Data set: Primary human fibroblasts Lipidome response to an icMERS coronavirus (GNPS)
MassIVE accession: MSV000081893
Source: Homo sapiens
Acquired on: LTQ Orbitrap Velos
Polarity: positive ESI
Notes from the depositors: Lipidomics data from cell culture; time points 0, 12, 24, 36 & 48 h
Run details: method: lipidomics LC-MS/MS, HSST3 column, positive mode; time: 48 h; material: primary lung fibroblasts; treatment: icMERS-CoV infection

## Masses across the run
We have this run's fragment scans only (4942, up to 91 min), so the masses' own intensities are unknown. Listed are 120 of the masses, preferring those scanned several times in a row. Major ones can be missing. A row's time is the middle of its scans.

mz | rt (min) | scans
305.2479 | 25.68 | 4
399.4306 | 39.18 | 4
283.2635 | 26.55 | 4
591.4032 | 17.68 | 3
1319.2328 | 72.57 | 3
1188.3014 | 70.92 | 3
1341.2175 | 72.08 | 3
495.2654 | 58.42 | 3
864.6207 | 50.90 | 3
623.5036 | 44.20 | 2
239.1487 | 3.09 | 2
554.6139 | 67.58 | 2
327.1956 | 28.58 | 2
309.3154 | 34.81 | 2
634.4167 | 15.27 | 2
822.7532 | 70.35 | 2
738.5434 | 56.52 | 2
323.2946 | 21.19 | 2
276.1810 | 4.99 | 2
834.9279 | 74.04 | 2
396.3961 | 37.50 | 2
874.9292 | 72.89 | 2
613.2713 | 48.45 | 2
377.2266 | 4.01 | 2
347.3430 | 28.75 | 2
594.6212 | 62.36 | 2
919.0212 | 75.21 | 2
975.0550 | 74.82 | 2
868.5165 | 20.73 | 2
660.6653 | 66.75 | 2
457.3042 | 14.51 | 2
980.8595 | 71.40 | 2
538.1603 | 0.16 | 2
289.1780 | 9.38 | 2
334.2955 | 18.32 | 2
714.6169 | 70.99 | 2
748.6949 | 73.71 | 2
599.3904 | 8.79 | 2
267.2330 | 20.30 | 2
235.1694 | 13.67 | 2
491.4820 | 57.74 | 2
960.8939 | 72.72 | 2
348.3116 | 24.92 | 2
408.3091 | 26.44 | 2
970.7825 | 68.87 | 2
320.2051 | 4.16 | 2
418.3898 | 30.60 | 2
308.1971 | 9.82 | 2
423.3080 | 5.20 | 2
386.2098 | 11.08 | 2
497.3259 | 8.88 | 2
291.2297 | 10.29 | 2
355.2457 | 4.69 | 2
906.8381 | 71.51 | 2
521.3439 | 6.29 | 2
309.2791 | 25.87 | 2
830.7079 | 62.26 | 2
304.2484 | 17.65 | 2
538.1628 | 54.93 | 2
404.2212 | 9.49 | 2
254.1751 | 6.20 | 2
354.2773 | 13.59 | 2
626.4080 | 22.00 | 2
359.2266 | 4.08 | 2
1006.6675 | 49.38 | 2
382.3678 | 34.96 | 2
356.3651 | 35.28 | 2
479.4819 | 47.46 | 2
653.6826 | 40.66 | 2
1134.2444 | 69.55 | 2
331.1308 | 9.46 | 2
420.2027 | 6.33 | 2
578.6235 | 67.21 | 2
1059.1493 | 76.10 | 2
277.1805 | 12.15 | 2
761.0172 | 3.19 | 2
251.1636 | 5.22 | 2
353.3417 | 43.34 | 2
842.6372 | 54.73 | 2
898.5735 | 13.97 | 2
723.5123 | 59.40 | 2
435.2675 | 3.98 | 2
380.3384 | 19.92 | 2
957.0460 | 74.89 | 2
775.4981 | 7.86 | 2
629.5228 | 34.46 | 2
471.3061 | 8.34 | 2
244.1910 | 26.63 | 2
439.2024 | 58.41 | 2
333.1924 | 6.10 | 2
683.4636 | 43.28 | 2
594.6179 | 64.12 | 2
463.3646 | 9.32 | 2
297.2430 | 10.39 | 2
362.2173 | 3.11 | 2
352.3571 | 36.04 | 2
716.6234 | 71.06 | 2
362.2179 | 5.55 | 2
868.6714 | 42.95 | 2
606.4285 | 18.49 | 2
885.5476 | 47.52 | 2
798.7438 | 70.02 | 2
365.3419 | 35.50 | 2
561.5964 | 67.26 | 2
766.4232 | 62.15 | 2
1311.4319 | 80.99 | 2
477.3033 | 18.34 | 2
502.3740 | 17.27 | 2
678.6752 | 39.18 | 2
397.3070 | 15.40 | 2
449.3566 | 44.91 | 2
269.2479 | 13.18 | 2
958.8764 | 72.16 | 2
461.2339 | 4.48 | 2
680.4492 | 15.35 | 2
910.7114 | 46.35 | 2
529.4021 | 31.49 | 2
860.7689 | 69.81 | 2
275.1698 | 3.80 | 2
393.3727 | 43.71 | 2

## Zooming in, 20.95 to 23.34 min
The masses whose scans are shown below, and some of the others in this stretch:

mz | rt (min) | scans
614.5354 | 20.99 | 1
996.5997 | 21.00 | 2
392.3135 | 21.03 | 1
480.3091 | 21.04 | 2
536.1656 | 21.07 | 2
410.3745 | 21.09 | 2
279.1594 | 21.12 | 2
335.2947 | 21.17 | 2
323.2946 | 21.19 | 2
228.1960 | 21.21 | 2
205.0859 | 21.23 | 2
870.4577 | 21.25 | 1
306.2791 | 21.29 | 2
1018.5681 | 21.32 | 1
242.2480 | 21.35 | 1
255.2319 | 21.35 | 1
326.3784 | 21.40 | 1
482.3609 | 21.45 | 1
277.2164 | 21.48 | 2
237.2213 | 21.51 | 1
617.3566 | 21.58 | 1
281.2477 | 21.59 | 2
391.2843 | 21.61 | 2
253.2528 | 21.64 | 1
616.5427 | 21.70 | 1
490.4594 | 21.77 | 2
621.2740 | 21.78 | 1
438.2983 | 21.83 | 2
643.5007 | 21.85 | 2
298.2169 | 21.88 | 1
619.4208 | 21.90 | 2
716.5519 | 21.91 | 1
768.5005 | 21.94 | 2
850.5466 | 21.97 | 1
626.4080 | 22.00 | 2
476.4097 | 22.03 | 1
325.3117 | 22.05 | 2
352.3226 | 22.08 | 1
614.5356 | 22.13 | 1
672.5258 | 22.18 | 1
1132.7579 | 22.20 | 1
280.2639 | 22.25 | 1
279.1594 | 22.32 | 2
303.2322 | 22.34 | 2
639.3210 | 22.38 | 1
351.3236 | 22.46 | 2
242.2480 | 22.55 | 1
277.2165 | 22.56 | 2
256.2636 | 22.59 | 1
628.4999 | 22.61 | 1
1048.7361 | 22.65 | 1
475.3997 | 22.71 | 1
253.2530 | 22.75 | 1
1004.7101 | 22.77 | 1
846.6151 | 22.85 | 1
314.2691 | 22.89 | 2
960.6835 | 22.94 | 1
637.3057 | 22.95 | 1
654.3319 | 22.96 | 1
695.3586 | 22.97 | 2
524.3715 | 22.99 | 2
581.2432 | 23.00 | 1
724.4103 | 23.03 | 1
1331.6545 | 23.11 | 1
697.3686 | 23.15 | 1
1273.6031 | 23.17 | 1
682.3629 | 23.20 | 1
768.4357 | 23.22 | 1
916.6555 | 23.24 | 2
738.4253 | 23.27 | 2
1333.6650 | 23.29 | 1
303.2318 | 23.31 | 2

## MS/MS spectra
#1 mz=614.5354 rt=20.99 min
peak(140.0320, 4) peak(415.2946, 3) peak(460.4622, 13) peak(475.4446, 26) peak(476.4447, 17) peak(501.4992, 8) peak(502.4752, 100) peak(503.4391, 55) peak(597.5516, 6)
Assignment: Reads as inorganic or metal-containing ion. A better scan would help confirm this. Confidence 0.75.

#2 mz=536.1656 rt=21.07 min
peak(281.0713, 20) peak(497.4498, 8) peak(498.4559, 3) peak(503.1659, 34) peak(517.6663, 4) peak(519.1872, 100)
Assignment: Reads as siloxane background ion. A better scan would help confirm this. Confidence 0.93.

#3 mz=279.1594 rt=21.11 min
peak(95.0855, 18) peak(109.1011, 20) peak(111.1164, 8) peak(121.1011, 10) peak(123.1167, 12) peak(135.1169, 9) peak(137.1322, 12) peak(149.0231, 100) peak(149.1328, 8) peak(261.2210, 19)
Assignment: Ion C16H23O4+, likely [M+H]+ of C16H22O4; structure open. Confidence 0.97. Likely class: Benzene and substituted derivatives.
Candidates for C16H22O4 [M+H]+, with the chance of each: Dibutyl phthalate, CCCCOC(=O)c1ccccc1C(=O)OCCCC (0.20); Diisobutyl phthalate, CC(C)COC(=O)c1ccccc1C(=O)OCC(C)C (0.11); MEHP, CCCCC(CC)COC(=O)c1ccccc1C(=O)O (0.06); Octyl hydrogen phthalate, CCCCCCCCOC(=O)c1ccccc1C(=O)O (0.04); not listed (0.59)
Peak assignments: m/z 95.0855 C7H11+; m/z 109.1011 C8H13+; m/z 111.1164 C8H15+; m/z 121.1011 C9H13+; m/z 123.1167 C9H15+; m/z 135.1169 C10H15+; m/z 137.1322 C10H17+; m/z 149.0231 C8H5O3+; m/z 149.1328 C11H17+

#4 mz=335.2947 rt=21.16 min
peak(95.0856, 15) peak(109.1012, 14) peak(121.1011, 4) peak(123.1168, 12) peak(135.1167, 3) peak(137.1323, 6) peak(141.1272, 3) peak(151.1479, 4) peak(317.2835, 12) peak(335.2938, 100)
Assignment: Ion C22H39O2+, likely [M+H]+ of C22H38O2; structure open. Confidence 0.85. Likely class: Fatty Acyls.
Peak assignments: m/z 95.0856 C7H11+; m/z 109.1012 C8H13+; m/z 121.1011 C9H13+; m/z 123.1168 C9H15+; m/z 135.1167 C10H15+; m/z 137.1323 C10H17+; m/z 141.1272 C9H17O+; m/z 151.1479 C11H19+; m/z 317.2835 C22H37O+; m/z 335.2938 precursor

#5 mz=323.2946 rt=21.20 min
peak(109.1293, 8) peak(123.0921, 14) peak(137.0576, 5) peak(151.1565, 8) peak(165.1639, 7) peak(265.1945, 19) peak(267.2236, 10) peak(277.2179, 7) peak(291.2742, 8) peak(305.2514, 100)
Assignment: The ion is C21H39O2+. A better scan would help confirm this. Much of the strong signal is not assigned to this ion.

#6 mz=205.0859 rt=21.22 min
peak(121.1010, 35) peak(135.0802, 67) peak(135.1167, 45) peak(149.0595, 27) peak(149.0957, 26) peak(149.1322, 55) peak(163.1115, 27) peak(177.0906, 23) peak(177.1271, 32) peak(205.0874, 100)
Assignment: The ion is C12H13O3+.

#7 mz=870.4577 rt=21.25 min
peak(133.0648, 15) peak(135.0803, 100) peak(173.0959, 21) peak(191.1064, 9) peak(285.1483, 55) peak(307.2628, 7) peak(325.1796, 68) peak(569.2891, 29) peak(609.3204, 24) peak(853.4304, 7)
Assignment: Ion C54H64NO9+, likely [M+NH4]+ of C54H60O9; structure open. Confidence 0.82. Likely class: Benzene and substituted derivatives.
Candidates for C54H60O9 [M+NH4]+, with the chance of each: CC1(C)c2ccc(cc2)OCC(O)COc2ccc(cc2)C(C)(C)c2ccc(cc2)OCC(O)COc2ccc(cc2)C(C)(C)c2ccc(cc2)OCC(O)COc2ccc1cc2 (0.16); CC(C)(c1ccc(O)cc1)c1ccc(OCC(O)COc2ccc(C(C)(C)c3ccc(OCC(O)COc4ccc(C(C)(C)c5ccc(OCC6CO6)cc5)cc4)cc3)cc2)cc1 (in silico) (0.06); C=C(C)c1ccccc1OCC(O)COc1ccc(C(C)(C)c2ccc(OCC(O)COc3ccc(C(C)(C)c4ccc(OCC(O)COc5ccccc5)cc4)cc3)cc2)cc1 (in silico) (0.03); not listed (0.75)
Peak assignments: m/z 133.0648 C9H9O+; m/z 135.0803 C9H11O+; m/z 173.0959 C12H13O+; m/z 191.1064 C12H15O2+; m/z 285.1483 C18H21O3+; m/z 307.2628 C20H35O2+; m/z 325.1796 C21H25O3+; m/z 569.2891 C36H41O6+; m/z 609.3204 C39H45O6+; m/z 853.4304 C54H61O9+

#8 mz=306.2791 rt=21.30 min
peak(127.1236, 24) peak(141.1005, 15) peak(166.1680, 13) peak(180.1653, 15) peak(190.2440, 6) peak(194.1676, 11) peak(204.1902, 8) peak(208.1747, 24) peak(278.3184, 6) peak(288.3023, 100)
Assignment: The ion is C20H36NO+. A better scan would help confirm this. Much of the strong signal is not assigned to this ion.

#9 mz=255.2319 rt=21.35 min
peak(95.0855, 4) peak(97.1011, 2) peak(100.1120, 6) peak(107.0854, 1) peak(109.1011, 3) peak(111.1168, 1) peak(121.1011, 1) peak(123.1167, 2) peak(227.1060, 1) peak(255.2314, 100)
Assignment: The ion is C16H31O2+. Confidence 1.00.
Peak assignments: m/z 95.0855 C7H11+; m/z 97.1011 C7H13+; m/z 107.0854 C8H11+; m/z 109.1011 C8H13+; m/z 111.1168 C8H15+; m/z 121.1011 C9H13+; m/z 123.1167 C9H15+; m/z 255.2314 precursor

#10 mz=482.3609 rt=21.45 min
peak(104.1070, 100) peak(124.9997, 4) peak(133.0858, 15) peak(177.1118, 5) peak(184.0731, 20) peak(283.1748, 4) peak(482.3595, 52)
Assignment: A weak lead: LPC O-16:0, C24H52NO6P, [M+H]+. Confidence 0.66.
Peak assignments: m/z 104.1070 C5H14NO+; m/z 124.9997 C2H6O4P+; m/z 184.0731 C5H15NO4P+; m/z 482.3595 precursor

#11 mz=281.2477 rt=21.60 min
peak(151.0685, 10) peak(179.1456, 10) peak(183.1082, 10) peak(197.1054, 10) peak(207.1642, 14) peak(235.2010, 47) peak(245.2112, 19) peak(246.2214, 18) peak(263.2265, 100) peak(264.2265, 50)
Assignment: The ion is C18H33O2+. A better scan would help confirm this. Much of the strong signal is not assigned to this ion.

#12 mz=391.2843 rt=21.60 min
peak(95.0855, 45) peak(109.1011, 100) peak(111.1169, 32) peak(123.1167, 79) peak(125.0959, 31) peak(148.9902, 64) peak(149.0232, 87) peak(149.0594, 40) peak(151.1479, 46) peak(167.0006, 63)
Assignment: Ion C24H39O4+, likely [M+H]+ of C24H38O4; structure open. Confidence 0.84.
Peak assignments: m/z 95.0855 C7H11+; m/z 109.1011 C8H13+; m/z 111.1169 C8H15+; m/z 123.1167 C9H15+; m/z 125.0959 C8H13O+; m/z 149.0232 C8H5O3+; m/z 149.0594 C9H9O2+; m/z 151.1479 C11H19+

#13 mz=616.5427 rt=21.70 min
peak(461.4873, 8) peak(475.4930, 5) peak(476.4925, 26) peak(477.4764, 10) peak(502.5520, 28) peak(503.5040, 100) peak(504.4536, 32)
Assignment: Reads as inorganic or metal-containing ion. A better scan would help confirm this. Confidence 0.78.

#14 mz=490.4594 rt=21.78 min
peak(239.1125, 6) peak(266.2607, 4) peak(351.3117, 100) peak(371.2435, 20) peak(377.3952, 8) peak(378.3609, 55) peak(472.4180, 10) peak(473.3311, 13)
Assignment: Ion C28H56N7+, likely [M+H]+ of C28H55N7; structure open. A better scan would help confirm this. Confidence 0.91.
Peak assignments: m/z 351.3117 C18H37N7+•; m/z 378.3609 C22H44N5+

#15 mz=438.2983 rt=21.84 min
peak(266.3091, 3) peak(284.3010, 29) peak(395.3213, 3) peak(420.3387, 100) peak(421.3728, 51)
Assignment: The ion is C21H45NO6P+. A better scan would help confirm this. Much of the strong signal is not assigned to this ion.

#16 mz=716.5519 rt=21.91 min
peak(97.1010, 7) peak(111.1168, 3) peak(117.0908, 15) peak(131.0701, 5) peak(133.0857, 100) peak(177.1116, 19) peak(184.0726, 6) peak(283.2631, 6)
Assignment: Tentatively CCCCCCCCCCCCCCOCCOCCOCCOCCOCCOCCOCCOCCOCCOCCOCCO or a related isomer (C36H74O12, [M+NH4]+). Confidence 0.52. Likely class: Organooxygen compounds.
Candidates for C36H74O12 [M+NH4]+, with the chance of each: CCCCCCCCCCCCCCOCCOCCOCCOCCOCCOCCOCCOCCOCCOCCOCCO (0.44); not listed (0.56)
Peak assignments: m/z 97.1010 C7H13+; m/z 117.0908 C6H13O2+; m/z 131.0701 C6H11O3+; m/z 133.0857 C6H13O3+; m/z 177.1116 C8H17O4+; m/z 283.2631 C18H35O2+

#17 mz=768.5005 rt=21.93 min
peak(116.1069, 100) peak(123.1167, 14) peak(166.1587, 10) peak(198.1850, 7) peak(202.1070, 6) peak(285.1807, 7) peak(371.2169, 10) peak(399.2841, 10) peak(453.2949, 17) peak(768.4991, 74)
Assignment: Fragments with one fitting formula: 166.1587 C11H20N+, 123.1167 C9H15+. No confident formula. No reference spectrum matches.

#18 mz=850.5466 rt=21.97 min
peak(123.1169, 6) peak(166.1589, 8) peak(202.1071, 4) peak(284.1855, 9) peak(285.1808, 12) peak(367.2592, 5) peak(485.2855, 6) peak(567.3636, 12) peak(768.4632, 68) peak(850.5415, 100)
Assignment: Fragments with one fitting formula: 166.1589 C11H20N+, 123.1169 C9H15+. No confident formula. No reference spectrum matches.

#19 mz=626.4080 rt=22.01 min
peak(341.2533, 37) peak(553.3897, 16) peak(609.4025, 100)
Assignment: The ion is C37H56NO7+. Confidence 0.93. Likely class: Benzene and substituted derivatives. A better scan would help confirm this.
Peak assignments: m/z 553.3897 C35H53O5+; m/z 609.4025 C37H55NO6+•

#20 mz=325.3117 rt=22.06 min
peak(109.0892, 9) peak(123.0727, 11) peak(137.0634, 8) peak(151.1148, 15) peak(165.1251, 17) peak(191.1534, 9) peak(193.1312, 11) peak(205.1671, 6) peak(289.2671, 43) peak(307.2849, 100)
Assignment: The ion is C21H41O2+. A better scan would help confirm this. Much of the strong signal is not assigned to this ion.

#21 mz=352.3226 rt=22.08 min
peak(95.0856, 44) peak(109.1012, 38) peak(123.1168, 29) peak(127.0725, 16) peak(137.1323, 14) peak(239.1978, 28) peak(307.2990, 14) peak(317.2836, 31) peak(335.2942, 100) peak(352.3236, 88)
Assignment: Candidate ion formulas, none certain: C22H42NO2+, score 0.65. The first would be C22H41NO2 as [M+H]+. Under C22H42NO2+: peaks explained: 335.2942 C22H39O2+, 317.2836 C22H37O+, 307.2990 C21H39O+, 137.1323 C10H17+, 123.1168 C9H15+, 109.1012 C8H13+, 95.0856 C7H11+. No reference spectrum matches.

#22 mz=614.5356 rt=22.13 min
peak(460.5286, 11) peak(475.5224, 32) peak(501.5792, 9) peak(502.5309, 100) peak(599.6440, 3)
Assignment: Reads as inorganic or metal-containing ion. A better scan would help confirm this. Confidence 0.78.

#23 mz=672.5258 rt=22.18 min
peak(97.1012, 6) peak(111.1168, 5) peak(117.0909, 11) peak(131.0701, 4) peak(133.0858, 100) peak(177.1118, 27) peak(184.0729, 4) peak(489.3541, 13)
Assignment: Tentatively CCCCCCCCCCCCCCOCCOCCOCCOCCOCCOCCOCCOCCOCCOCCO or a related isomer (C34H70O11, [M+NH4]+). Confidence 0.52. Likely class: Organooxygen compounds.
Candidates for C34H70O11 [M+NH4]+, with the chance of each: CCCCCCCCCCCCCCOCCOCCOCCOCCOCCOCCOCCOCCOCCOCCO (0.31); not listed (0.69)
Peak assignments: m/z 97.1012 C7H13+; m/z 111.1168 C8H15+; m/z 117.0909 C6H13O2+; m/z 133.0858 C6H13O3+; m/z 177.1118 C8H17O4+

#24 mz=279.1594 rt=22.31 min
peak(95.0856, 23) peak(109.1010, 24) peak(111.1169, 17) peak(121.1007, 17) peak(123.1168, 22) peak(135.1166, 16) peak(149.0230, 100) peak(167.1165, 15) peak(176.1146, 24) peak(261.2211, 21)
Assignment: Ion C16H23O4+, likely [M+H]+ of C16H22O4; structure open. Confidence 0.94. Likely class: Benzene and substituted derivatives.
Candidates for C16H22O4 [M+H]+, with the chance of each: Dibutyl phthalate, CCCCOC(=O)c1ccccc1C(=O)OCCCC (0.20); Diisobutyl phthalate, CC(C)COC(=O)c1ccccc1C(=O)OCC(C)C (0.11); MEHP, CCCCC(CC)COC(=O)c1ccccc1C(=O)O (0.06); Octyl hydrogen phthalate, CCCCCCCCOC(=O)c1ccccc1C(=O)O (0.04); not listed (0.59)
Peak assignments: m/z 95.0856 C7H11+; m/z 109.1010 C8H13+; m/z 111.1169 C8H15+; m/z 121.1007 C9H13+; m/z 123.1168 C9H15+; m/z 135.1166 C10H15+; m/z 149.0230 C8H5O3+

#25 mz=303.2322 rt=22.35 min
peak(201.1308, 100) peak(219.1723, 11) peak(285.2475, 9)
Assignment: Ion formula probably C20H31O2+. A better scan would help confirm this. Much of the strong signal is not assigned to this ion.

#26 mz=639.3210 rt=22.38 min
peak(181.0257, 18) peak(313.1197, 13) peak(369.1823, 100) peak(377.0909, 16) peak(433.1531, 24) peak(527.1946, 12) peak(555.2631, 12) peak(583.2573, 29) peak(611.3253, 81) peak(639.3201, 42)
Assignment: Precursor loses CO to 611.3253, C4H8 to 583.2573. Candidate ion formulas, none certain: C33H53O8P2+, score 0.42. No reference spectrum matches.

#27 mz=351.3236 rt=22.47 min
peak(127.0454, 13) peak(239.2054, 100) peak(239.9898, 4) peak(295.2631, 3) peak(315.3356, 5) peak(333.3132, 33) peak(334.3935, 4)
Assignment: Ion formula probably C19H39N6+. A better scan would help confirm this.

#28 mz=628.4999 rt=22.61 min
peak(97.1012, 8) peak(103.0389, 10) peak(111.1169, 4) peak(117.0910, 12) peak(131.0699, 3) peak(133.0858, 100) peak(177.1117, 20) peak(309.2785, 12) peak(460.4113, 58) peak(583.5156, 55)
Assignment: Ion C32H70NO10+, likely [M+NH4]+ of C32H66O10; structure open. Confidence 0.96. Likely class: Organooxygen compounds.
Peak assignments: m/z 97.1012 C7H13+; m/z 103.0389 C4H7O3+; m/z 117.0910 C6H13O2+; m/z 133.0858 C6H13O3+; m/z 177.1117 C8H17O4+; m/z 309.2785 C20H37O2+

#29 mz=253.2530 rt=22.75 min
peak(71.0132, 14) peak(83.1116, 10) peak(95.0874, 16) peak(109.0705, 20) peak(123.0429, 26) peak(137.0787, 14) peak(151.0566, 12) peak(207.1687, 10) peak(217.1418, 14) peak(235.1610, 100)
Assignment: Ion formula probably C17H33O+. A better scan would help confirm this. Much of the strong signal is not assigned to this ion.

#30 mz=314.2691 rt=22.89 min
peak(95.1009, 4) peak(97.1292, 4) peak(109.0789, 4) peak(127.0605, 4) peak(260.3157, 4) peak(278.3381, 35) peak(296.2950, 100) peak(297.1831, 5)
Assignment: Ion formula probably C18H36NO3+. Much of the strong signal is not assigned to this ion.

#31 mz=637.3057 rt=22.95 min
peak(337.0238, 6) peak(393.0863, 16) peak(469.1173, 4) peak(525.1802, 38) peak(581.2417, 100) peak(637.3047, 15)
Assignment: Ion formula probably C33H51O8P2+. Another ion of the same compound would help confirm this. Confidence 0.65.
Peak assignments: m/z 393.0863 C15H23O8P2+; m/z 469.1173 C21H27O8P2+; m/z 525.1802 C25H35O8P2+; m/z 581.2417 C29H43O8P2+; m/z 637.3047 precursor

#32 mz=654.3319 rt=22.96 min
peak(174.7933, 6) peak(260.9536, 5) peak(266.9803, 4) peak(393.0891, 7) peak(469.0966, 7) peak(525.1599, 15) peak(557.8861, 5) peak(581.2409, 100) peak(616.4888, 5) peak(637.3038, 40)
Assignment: Ion C33H54NO8P2+, likely [M+NH4]+ of C33H50O8P2; structure open. A better scan would help confirm this. Confidence 0.74.
Candidates for C33H50O8P2 [M+NH4]+, with the chance of each: CC(C)(C)c1ccc(OP2(=O)OCC3(CO2)COP(=O)(Oc2ccc(C(C)(C)C)cc2C(C)(C)C)OC3)c(C(C)(C)C)c1 (0.28); not listed (0.72)
Peak assignments: m/z 266.9803 C7H9O7P2+; m/z 581.2409 C29H43O8P2+; m/z 637.3038 C33H51O8P2+

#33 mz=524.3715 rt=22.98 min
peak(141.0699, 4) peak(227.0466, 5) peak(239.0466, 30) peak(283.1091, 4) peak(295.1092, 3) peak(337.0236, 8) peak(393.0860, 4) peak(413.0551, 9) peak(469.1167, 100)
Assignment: The ion is C26H55NO7P+. Much of the strong signal is not assigned to this ion.

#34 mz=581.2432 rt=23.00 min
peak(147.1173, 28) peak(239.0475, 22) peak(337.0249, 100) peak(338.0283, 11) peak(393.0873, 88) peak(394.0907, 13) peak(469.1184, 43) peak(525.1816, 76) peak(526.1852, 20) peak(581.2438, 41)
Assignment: Precursor loses C4H8 to 525.1816. Fragments with one fitting formula: 147.1173 C11H15+. No confident formula. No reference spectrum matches.

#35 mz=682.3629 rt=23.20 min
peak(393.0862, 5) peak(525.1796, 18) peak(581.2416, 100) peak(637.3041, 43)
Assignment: Precursor loses C2H7N to 637.3041. Candidate ion formulas, none certain: C31H56NO15+, score 0.34. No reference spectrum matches.

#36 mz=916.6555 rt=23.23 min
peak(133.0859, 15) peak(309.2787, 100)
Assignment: [M+NH4]+ of C46H90O16; probably CCCCCCCCC=CCCCCCCCC(=O)OCCOCCOCCOCCOCCOCCOCCOCCOCCOCCOCCOCCOCCOCCO or a near isomer. Confidence 0.73.
Peak assignments: m/z 133.0859 C6H13O3+; m/z 309.2787 C20H37O2+

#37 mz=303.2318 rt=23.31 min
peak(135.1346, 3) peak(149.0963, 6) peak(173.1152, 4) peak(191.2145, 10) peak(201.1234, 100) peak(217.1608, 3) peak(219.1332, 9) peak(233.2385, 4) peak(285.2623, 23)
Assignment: Ion formula probably C20H31O2+. Much of the strong signal is not assigned to this ion.

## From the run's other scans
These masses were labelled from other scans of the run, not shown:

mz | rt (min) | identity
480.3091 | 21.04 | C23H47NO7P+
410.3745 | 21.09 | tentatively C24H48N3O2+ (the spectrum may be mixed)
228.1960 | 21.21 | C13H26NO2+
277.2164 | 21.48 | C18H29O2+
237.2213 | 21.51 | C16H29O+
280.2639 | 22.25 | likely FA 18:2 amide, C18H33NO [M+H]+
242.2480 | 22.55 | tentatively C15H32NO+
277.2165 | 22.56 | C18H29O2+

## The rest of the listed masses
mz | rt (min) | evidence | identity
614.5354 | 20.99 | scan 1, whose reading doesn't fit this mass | no label
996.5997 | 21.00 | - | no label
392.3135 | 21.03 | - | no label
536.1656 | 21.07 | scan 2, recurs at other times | probably a siloxane background ion (perhaps background, or a peak's tail)
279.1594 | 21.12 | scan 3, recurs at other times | probably C16H22O4 [M+H]+ (perhaps background, or a peak's tail)
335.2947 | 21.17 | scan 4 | probably C22H38O2 [M+H]+
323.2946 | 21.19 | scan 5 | probably C21H39O2+ (the spectrum may be mixed)
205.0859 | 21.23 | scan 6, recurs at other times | probably C12H13O3+ (perhaps background, or a peak's tail)
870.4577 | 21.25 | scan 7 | probably C54H60O9 [M+NH4]+
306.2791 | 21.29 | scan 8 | probably C20H36NO+ (the spectrum may be mixed)
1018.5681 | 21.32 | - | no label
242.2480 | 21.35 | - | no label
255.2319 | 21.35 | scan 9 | C16H31O2+
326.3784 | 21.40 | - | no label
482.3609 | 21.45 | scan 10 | tentatively LPC O-16:0, C24H52NO6P [M+H]+
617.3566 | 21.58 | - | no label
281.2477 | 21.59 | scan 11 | probably C18H33O2+ (the spectrum may be mixed)
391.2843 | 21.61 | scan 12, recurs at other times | probably C24H38O4 [M+H]+ (perhaps background, or a peak's tail)
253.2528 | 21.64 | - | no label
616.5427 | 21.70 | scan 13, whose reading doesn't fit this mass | no label
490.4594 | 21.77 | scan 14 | probably C28H55N7 [M+H]+
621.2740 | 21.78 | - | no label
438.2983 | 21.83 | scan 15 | probably C21H45NO6P+ (the spectrum may be mixed)
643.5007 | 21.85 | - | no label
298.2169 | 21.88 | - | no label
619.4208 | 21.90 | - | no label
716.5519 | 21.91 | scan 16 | tentatively CCCCCCCCCCCCCCOCCOCCOCCOCCOCCOCCOCCOCCOCCOCCOCCO or an isomer, C36H74O12 [M+NH4]+, usually a lab contaminant
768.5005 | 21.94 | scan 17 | no label
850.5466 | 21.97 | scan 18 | no label
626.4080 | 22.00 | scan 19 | probably C37H56NO7+
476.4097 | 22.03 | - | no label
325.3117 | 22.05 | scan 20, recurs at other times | probably C21H41O2+ (the spectrum may be mixed) (perhaps background, or a peak's tail)
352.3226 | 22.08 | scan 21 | no label
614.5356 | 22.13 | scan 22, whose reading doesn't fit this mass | no label
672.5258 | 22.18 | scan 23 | tentatively CCCCCCCCCCCCCCOCCOCCOCCOCCOCCOCCOCCOCCOCCOCCO or an isomer, C34H70O11 [M+NH4]+, usually a lab contaminant
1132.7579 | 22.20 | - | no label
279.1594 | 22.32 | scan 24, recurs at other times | probably C16H22O4 [M+H]+ (perhaps background, or a peak's tail)
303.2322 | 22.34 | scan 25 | tentatively C20H31O2+ (the spectrum may be mixed)
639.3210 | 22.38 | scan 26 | no label
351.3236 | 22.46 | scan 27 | tentatively C19H39N6+
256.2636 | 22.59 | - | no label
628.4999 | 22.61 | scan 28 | probably C32H66O10 [M+NH4]+
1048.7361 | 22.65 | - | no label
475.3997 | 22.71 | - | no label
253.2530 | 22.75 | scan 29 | tentatively C17H33O+ (the spectrum may be mixed)
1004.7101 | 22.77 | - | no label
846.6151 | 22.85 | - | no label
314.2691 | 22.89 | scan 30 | tentatively C18H36NO3+ (the spectrum may be mixed)
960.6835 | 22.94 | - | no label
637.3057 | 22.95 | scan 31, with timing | probably [M+H]+ of the molecule that gives 654.3319 (C33H50O8P2)
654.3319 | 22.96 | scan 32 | probably C33H50O8P2 [M+NH4]+
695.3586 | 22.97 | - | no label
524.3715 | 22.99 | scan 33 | probably C26H55NO7P+ (the spectrum may be mixed)
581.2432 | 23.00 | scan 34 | no label
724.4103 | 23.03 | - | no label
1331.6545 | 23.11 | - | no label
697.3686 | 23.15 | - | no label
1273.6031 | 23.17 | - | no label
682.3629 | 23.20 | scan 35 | no label
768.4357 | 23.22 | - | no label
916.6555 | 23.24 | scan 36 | likely CCCCCCCCC=CCCCCCCCC(=O)OCCOCCOCCOCCOCCOCCOCCOCCOCCOCCOCCOCCOCCOCCO or an isomer, C46H90O16 [M+NH4]+, usually a lab contaminant
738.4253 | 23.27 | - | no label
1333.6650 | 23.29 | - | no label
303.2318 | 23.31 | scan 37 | tentatively C20H31O2+ (the spectrum may be mixed)

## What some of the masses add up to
- At 22.96 min, 2 masses probably come from one molecule, C33H50O8P2: 654.3319 [M+NH4]+ and 637.3057 [M+H]+.